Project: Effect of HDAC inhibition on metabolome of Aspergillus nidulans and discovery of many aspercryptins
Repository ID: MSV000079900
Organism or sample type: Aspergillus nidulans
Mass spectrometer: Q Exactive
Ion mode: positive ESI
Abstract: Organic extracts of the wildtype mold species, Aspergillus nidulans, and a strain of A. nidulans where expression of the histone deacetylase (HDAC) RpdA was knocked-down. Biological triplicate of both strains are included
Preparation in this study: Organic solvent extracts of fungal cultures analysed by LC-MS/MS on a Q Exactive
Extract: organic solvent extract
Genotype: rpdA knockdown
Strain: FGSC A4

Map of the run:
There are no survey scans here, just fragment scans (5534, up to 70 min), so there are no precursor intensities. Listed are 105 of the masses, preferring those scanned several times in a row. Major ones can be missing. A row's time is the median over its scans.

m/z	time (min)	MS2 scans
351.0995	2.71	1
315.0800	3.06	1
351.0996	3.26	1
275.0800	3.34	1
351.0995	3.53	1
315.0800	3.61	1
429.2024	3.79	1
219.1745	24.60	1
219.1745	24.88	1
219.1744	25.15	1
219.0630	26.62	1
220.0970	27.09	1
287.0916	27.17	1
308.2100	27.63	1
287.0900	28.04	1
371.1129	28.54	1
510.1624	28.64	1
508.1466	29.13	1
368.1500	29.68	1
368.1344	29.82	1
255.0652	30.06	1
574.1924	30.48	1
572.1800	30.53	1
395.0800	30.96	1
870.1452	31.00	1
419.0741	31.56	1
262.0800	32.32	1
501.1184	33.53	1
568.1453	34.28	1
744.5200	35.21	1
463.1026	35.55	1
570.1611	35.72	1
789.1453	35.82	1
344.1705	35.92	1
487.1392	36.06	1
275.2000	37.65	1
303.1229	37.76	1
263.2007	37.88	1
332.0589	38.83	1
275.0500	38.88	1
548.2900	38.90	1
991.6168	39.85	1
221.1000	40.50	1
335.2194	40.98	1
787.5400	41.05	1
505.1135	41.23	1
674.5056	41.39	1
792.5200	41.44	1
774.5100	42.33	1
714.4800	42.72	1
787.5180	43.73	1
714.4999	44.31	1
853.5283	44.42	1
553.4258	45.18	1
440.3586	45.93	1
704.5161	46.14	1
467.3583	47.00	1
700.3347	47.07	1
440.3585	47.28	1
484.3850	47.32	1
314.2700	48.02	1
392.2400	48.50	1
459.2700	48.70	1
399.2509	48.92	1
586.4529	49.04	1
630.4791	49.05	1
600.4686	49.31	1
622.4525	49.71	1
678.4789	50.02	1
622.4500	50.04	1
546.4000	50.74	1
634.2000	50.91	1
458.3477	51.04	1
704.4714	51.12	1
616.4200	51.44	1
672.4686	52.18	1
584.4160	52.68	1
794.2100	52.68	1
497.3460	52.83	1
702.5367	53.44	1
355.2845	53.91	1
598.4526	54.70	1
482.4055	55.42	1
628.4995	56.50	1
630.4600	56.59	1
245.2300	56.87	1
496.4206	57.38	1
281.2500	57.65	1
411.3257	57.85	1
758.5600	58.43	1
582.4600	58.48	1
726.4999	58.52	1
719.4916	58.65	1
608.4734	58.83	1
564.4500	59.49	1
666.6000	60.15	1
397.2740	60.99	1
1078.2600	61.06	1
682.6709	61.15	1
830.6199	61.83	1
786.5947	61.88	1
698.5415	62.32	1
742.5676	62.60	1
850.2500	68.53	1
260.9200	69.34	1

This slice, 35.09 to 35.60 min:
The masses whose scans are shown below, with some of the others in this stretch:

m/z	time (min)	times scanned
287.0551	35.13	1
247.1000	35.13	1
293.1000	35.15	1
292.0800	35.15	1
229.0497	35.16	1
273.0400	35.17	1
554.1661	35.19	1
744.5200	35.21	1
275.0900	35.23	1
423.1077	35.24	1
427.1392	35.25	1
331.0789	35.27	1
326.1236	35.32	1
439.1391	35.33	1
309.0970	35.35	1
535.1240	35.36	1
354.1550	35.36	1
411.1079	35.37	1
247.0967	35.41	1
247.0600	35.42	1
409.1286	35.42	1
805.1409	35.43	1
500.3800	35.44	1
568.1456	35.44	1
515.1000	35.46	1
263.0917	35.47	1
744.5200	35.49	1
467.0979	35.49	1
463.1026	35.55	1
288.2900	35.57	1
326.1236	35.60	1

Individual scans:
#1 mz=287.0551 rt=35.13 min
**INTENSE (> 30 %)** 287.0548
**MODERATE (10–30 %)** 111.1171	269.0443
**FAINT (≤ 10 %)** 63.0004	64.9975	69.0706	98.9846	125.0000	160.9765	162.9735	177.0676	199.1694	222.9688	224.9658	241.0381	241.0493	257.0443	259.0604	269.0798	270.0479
Ion formula C15H11O6+; adduct and structure open. Estimated probability 0.99.
Peaks:
- 287.0548: C15H11O6+ (precursor)
- 269.0443: C15H9O5+
- 259.0604: C14H11O5+
- 257.0443: C14H9O5+
- 241.0493: C14H9O4+

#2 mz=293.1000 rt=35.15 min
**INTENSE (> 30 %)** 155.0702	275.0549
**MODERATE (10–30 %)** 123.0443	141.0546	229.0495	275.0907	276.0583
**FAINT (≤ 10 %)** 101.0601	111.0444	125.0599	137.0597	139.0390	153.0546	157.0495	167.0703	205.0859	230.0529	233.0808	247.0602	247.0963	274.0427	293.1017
Precursor loses H2O to 275.0907. Low-mass fragments fit 123.0443 C7H7O2+, 111.0444 C6H7O2+. No confident formula. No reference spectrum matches.

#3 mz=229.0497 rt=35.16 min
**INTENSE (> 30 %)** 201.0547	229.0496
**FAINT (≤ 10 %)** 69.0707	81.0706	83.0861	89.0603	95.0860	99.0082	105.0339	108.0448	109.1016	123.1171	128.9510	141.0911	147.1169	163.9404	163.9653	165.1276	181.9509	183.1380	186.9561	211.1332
Best ion formula, uncertain: C13H9O4+. Estimated probability 0.78.
Peaks:
- 229.0496: C13H9O4+ (precursor)
- 201.0547: C12H9O3+
- 105.0339: C7H5O+
- 99.0082: C4H3O3+

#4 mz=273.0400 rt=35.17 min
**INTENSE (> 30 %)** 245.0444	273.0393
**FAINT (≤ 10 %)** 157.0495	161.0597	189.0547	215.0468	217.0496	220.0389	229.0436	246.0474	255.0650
Ion formula C14H9O6+; adduct and structure open. Possibly formed in the source. Estimated probability 0.93.
Peaks:
- 273.0393: C14H9O6+ (precursor)
- 245.0444: C13H9O5+
- 217.0496: C12H9O4+

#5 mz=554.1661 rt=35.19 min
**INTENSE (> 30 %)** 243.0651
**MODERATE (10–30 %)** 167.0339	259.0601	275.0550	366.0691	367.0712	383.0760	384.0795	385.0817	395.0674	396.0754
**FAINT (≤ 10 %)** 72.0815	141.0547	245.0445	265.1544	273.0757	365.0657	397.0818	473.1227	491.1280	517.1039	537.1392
Low-mass fragments fit 72.0815 C4H10N+. Ranked ion formulas (unconfirmed): C20H32N3O13S+ 0.11. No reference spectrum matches.

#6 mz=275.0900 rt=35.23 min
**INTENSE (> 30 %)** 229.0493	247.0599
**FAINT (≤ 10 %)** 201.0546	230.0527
Best ion formula, uncertain: C15H15O5+. Possibly formed in the source. Estimated probability 0.79.
Peaks:
- 247.0599: C13H11O5+
- 229.0493: C13H9O4+
- 201.0546: C12H9O3+

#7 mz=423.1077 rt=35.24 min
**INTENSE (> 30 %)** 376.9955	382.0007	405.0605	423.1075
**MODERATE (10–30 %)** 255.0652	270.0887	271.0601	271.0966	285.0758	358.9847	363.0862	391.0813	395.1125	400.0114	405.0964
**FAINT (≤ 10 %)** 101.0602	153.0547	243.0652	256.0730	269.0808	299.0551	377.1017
Ion formula C23H19O8+; adduct and structure open. Estimated probability 0.95.
Peaks:
- 423.1075: C23H19O8+ (precursor)
- 405.0964: C23H17O7+
- 395.1125: C22H19O7+
- 391.0813: C22H15O7+
- 377.1017: C22H17O6+
- 363.0862: C21H15O6+
- 299.0551: C16H11O6+
- 285.0758: C16H13O5+
- 271.0966: C16H15O4+
- 271.0601: C15H11O5+
- 270.0887: C16H14O4+•
- 269.0808: C16H13O4+
- 256.0730: C15H12O4+•
- 255.0652: C15H11O4+
- 243.0652: C14H11O4+
- 153.0547: C8H9O3+
- 101.0602: C5H9O2+

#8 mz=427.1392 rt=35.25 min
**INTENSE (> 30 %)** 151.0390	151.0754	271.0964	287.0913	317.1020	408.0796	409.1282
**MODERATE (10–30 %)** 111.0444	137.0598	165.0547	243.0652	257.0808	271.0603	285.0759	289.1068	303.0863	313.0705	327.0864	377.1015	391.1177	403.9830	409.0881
Ion formula C23H23O8+; adduct and structure open. Estimated probability 1.00.
Peaks:
- 409.1282: C23H21O7+
- 391.1177: C23H19O6+
- 377.1015: C22H17O6+
- 327.0864: C18H15O6+
- 317.1020: C17H17O6+
- 313.0705: C17H13O6+
- 303.0863: C16H15O6+
- 289.1068: C16H17O5+
- 287.0913: C16H15O5+
- 285.0759: C16H13O5+
- 271.0964: C16H15O4+
- 271.0603: C15H11O5+
- 257.0808: C15H13O4+
- 243.0652: C14H11O4+
- 165.0547: C9H9O3+
- 151.0754: C9H11O2+
- 151.0390: C8H7O3+
- 137.0598: C8H9O2+
- 111.0444: C6H7O2+

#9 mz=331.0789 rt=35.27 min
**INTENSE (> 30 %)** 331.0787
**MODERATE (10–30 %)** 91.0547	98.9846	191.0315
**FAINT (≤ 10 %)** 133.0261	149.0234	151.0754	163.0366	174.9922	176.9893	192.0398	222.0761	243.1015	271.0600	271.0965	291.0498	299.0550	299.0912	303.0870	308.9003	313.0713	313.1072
C15H16NaO7+; most likely C15H16O7 as [M+Na]+. No structure assigned. Estimated probability 0.97.
Peaks:
- 331.0787: C15H16NaO7+ (precursor)
- 271.0600: C15H11O5+
- 192.0398: C8H9NaO4+•
- 191.0315: C8H8NaO4+
- 163.0366: C7H8NaO3+
- 151.0754: C9H11O2+
- 149.0234: C8H5O3+
- 133.0261: C6H6NaO2+
- 91.0547: C7H7+

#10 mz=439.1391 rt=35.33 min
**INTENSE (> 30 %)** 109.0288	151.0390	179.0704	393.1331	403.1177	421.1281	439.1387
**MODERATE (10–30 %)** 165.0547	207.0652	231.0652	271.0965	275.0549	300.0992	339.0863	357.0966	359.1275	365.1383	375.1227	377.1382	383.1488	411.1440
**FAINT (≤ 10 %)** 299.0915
Ion formula C24H23O8+; adduct and structure open. Estimated probability 1.00.
Peaks:
- 439.1387: C24H23O8+ (precursor)
- 421.1281: C24H21O7+
- 411.1440: C23H23O7+
- 403.1177: C24H19O6+
- 393.1331: C23H21O6+
- 383.1488: C22H23O6+
- 377.1382: C23H21O5+
- 375.1227: C23H19O5+
- 365.1383: C22H21O5+
- 359.1275: C23H19O4+
- 357.0966: C19H17O7+
- 339.0863: C19H15O6+
- 300.0992: C17H16O5+•
- 299.0915: C17H15O5+
- 275.0549: C14H11O6+
- 271.0965: C16H15O4+
- 231.0652: C13H11O4+
- 207.0652: C11H11O4+
- 179.0704: C10H11O3+
- 165.0547: C9H9O3+
- 151.0390: C8H7O3+
- 109.0288: C6H5O2+

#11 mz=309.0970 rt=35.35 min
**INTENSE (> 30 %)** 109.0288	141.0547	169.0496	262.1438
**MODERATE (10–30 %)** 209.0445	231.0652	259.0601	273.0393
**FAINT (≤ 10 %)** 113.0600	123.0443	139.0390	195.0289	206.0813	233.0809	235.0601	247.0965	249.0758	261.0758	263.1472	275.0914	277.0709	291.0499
Elutes with scan 9, and the two masses fit one molecule, C15H16O7, as [M+Na]+ there and [M+H]+ here. So this ion is probably C15H17O7+.
Peaks:
- 259.0601: C14H11O5+
- 249.0758: C13H13O5+
- 233.0809: C13H13O4+
- 231.0652: C13H11O4+
- 209.0445: C10H9O5+
- 195.0289: C9H7O5+
- 169.0496: C8H9O4+
- 141.0547: C7H9O3+
- 123.0443: C7H7O2+
- 109.0288: C6H5O2+

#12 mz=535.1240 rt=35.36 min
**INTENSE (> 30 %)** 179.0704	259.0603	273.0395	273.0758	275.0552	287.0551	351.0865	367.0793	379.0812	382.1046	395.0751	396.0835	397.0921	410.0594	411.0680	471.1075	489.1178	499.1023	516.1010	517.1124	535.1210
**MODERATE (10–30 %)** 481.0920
Precursor loses 3 H2O to 481.0920, CH2O2 + H2O to 471.1075. No confident formula. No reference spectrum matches.

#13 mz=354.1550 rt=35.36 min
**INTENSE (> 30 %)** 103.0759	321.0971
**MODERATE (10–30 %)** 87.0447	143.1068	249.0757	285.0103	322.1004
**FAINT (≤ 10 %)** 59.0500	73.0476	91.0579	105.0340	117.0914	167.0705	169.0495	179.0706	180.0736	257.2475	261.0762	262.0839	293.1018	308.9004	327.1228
C17H24NO7+; most likely C17H20O7 as [M+NH4]+. No structure assigned. Some main peaks are unassigned, so the spectrum may be mixed.

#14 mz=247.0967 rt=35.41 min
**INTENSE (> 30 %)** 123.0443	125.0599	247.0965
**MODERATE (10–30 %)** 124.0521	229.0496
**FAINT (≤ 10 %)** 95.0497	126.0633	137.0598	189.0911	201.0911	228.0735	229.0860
C14H15O4+; most likely C14H14O4 as [M+H]+. No structure assigned. Estimated probability 0.99. Class: Benzene and substituted derivatives.
Peaks:
- 247.0965: C14H15O4+ (precursor)
- 229.0860: C14H13O3+
- 189.0911: C12H13O2+
- 125.0599: C7H9O2+
- 124.0521: C7H8O2+•
- 123.0443: C7H7O2+

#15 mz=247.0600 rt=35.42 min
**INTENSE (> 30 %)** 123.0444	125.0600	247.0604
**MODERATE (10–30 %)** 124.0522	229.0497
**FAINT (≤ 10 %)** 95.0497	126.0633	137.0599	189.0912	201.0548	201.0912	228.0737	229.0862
C13H11O5+; most likely C13H10O5 as [M+H]+. No structure assigned. Estimated probability 0.85.
Peaks:
- 247.0604: C13H11O5+ (precursor)
- 229.0497: C13H9O4+
- 124.0522: C7H8O2+•
- 123.0444: C7H7O2+

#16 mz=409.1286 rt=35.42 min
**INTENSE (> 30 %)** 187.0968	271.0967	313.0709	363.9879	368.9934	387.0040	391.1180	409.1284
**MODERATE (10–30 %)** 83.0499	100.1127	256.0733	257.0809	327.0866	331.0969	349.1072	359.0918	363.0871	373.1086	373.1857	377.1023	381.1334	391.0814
C23H21O7+; most likely C23H20O7 as [M+H]+. No structure assigned. Estimated probability 0.81.
Peaks:
- 409.1284: C23H21O7+ (precursor)
- 391.1180: C23H19O6+
- 381.1334: C22H21O6+
- 377.1023: C22H17O6+
- 373.1086: C23H17O5+
- 363.0871: C21H15O6+
- 359.0918: C22H15O5+
- 349.1072: C21H17O5+
- 331.0969: C21H15O4+
- 327.0866: C18H15O6+
- 313.0709: C17H13O6+
- 271.0967: C16H15O4+
- 257.0809: C15H13O4+
- 256.0733: C15H12O4+•
- 83.0499: C5H7O+

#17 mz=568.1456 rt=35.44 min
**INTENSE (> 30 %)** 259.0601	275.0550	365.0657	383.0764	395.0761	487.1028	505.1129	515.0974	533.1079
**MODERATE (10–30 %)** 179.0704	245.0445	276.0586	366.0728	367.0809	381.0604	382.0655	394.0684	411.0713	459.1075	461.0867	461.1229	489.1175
C28H26NO12+; most likely C28H22O12 as [M+NH4]+. No structure assigned. Estimated probability 0.98.
Peaks:
- 533.1079: C28H21O11+
- 515.0974: C28H19O10+
- 505.1129: C27H21O10+
- 489.1175: C27H21O9+
- 487.1028: C27H19O9+
- 461.1229: C26H21O8+
- 461.0867: C25H17O9+
- 459.1075: C26H19O8+
- 411.0713: C21H15O9+
- 395.0761: C21H15O8+
- 394.0684: C21H14O8+•
- 383.0764: C20H15O8+
- 381.0604: C20H13O8+
- 367.0809: C20H15O7+
- 365.0657: C20H13O7+
- 275.0550: C14H11O6+
- 259.0601: C14H11O5+
- 245.0445: C13H9O5+
- 179.0704: C10H11O3+

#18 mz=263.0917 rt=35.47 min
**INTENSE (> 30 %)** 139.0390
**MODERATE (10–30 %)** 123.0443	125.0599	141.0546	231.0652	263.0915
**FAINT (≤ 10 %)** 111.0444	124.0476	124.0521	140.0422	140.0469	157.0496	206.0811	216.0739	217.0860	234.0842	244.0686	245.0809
C14H15O5+; most likely C14H14O5 as [M+H]+. No structure assigned. Estimated probability 0.98. Class: Benzene and substituted derivatives.
Peaks:
- 263.0915: C14H15O5+ (precursor)
- 245.0809: C14H13O4+
- 231.0652: C13H11O4+
- 217.0860: C13H13O3+
- 141.0546: C7H9O3+
- 139.0390: C7H7O3+
- 125.0599: C7H9O2+
- 123.0443: C7H7O2+
- 111.0444: C6H7O2+
Chance of each structure for C14H14O5 [M+H]+:
- violaceol i, Cc1cc(O)c(O)c(Oc2cc(C)cc(O)c2O)c1 22%
- violaceol-II, Cc1cc(O)c(Oc2cc(C)cc(O)c2O)c(O)c1 17%
- 3-(2,3-dihydroxy-6-methylphenoxy)-4-methylbenzene-1,2-diol, Cc1ccc(O)c(O)c1Oc1c(C)ccc(O)c1O 5%
- 3-(2,3-dihydroxy-4-methylphenoxy)-6-methylbenzene-1,2-diol, Cc1ccc(Oc2ccc(C)c(O)c2O)c(O)c1O 3%
- something else 53%

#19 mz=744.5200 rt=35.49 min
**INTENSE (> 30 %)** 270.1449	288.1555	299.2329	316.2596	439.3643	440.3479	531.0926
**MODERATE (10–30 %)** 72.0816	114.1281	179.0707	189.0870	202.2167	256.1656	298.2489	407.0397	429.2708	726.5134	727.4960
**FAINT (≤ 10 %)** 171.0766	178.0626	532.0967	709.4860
C36H70N7O9+; most likely C36H69N7O9 as [M+H]+. No structure assigned. Estimated probability 0.90.
Peaks:
- 727.4960: C36H67N6O9+
- 726.5134: C36H68N7O8+
- 709.4860: C36H65N6O8+
- 316.2596: C16H34N3O3+
- 299.2329: C16H31N2O3+
- 298.2489: C16H32N3O2+
- 288.1555: C12H22N3O5+
- 270.1449: C12H20N3O4+
- 256.1656: C12H22N3O3+
- 202.2167: C12H28NO+
- 189.0870: C7H13N2O4+
- 179.0707: C10H11O3+
- 171.0766: C7H11N2O3+
- 114.1281: C7H16N+
- 72.0816: C4H10N+

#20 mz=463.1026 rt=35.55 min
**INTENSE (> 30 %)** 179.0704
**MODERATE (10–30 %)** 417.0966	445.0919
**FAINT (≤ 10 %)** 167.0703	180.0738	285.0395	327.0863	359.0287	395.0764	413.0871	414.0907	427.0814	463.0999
Best ion formula, uncertain: C25H19O9+. Estimated probability 0.66.
Peaks:
- 463.0999: C25H19O9+ (precursor)
- 445.0919: C25H17O8+
- 427.0814: C25H15O7+
- 417.0966: C24H17O7+
- 413.0871: C21H17O9+
- 327.0863: C18H15O6+
- 179.0704: C10H11O3+

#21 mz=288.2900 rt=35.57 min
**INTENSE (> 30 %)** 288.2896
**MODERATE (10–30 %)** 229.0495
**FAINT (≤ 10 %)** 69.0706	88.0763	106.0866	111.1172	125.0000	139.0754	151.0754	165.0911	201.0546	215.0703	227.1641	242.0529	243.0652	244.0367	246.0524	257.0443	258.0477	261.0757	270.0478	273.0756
C17H38NO2+; most likely C17H34O2 as [M+NH4]+. No structure assigned.

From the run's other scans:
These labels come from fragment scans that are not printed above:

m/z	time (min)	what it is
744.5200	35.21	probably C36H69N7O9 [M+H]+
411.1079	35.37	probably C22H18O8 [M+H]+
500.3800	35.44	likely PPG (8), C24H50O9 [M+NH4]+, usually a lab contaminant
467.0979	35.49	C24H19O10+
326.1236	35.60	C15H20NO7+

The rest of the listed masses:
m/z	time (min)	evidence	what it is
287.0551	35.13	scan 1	C15H11O6+
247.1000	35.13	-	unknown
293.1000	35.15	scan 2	unknown
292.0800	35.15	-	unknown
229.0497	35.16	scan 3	tentatively C13H9O4+
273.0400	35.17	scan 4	probably C14H9O6+
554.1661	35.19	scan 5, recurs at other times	unknown (perhaps background, or a peak's tail)
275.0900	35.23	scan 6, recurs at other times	tentatively C15H15O5+ (perhaps background, or a peak's tail)
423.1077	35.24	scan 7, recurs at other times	C23H19O8+ (perhaps background, or a peak's tail)
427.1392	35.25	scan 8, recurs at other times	C23H23O8+ (perhaps background, or a peak's tail)
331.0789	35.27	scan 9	probably C15H16O7 [M+Na]+
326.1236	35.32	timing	probably [M+NH4]+ of the molecule that gives 331.0789 (C15H16O7)
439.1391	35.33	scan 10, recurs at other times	C24H23O8+ (perhaps background, or a peak's tail)
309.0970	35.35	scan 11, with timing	probably [M+H]+ of the molecule that gives 331.0789 (C15H16O7)
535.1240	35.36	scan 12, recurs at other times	unknown (perhaps background, or a peak's tail)
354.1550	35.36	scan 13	probably C17H20O7 [M+NH4]+ (the spectrum may be mixed)
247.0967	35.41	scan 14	probably C14H14O4 [M+H]+
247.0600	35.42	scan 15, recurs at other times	probably C13H10O5 [M+H]+ (perhaps background, or a peak's tail)
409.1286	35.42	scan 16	probably C23H20O7 [M+H]+
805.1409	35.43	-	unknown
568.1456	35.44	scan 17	probably C28H22O12 [M+NH4]+
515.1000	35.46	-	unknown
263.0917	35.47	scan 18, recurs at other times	probably C14H14O5 [M+H]+ (perhaps background, or a peak's tail)
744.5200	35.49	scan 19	probably C36H69N7O9 [M+H]+
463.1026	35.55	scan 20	tentatively C25H19O9+
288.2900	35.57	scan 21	probably C17H34O2 [M+NH4]+

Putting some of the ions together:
- At 35.27 min, 3 masses probably come from one molecule, C15H16O7: 331.0789 [M+Na]+, 309.0970 [M+H]+ and 326.1236 [M+NH4]+.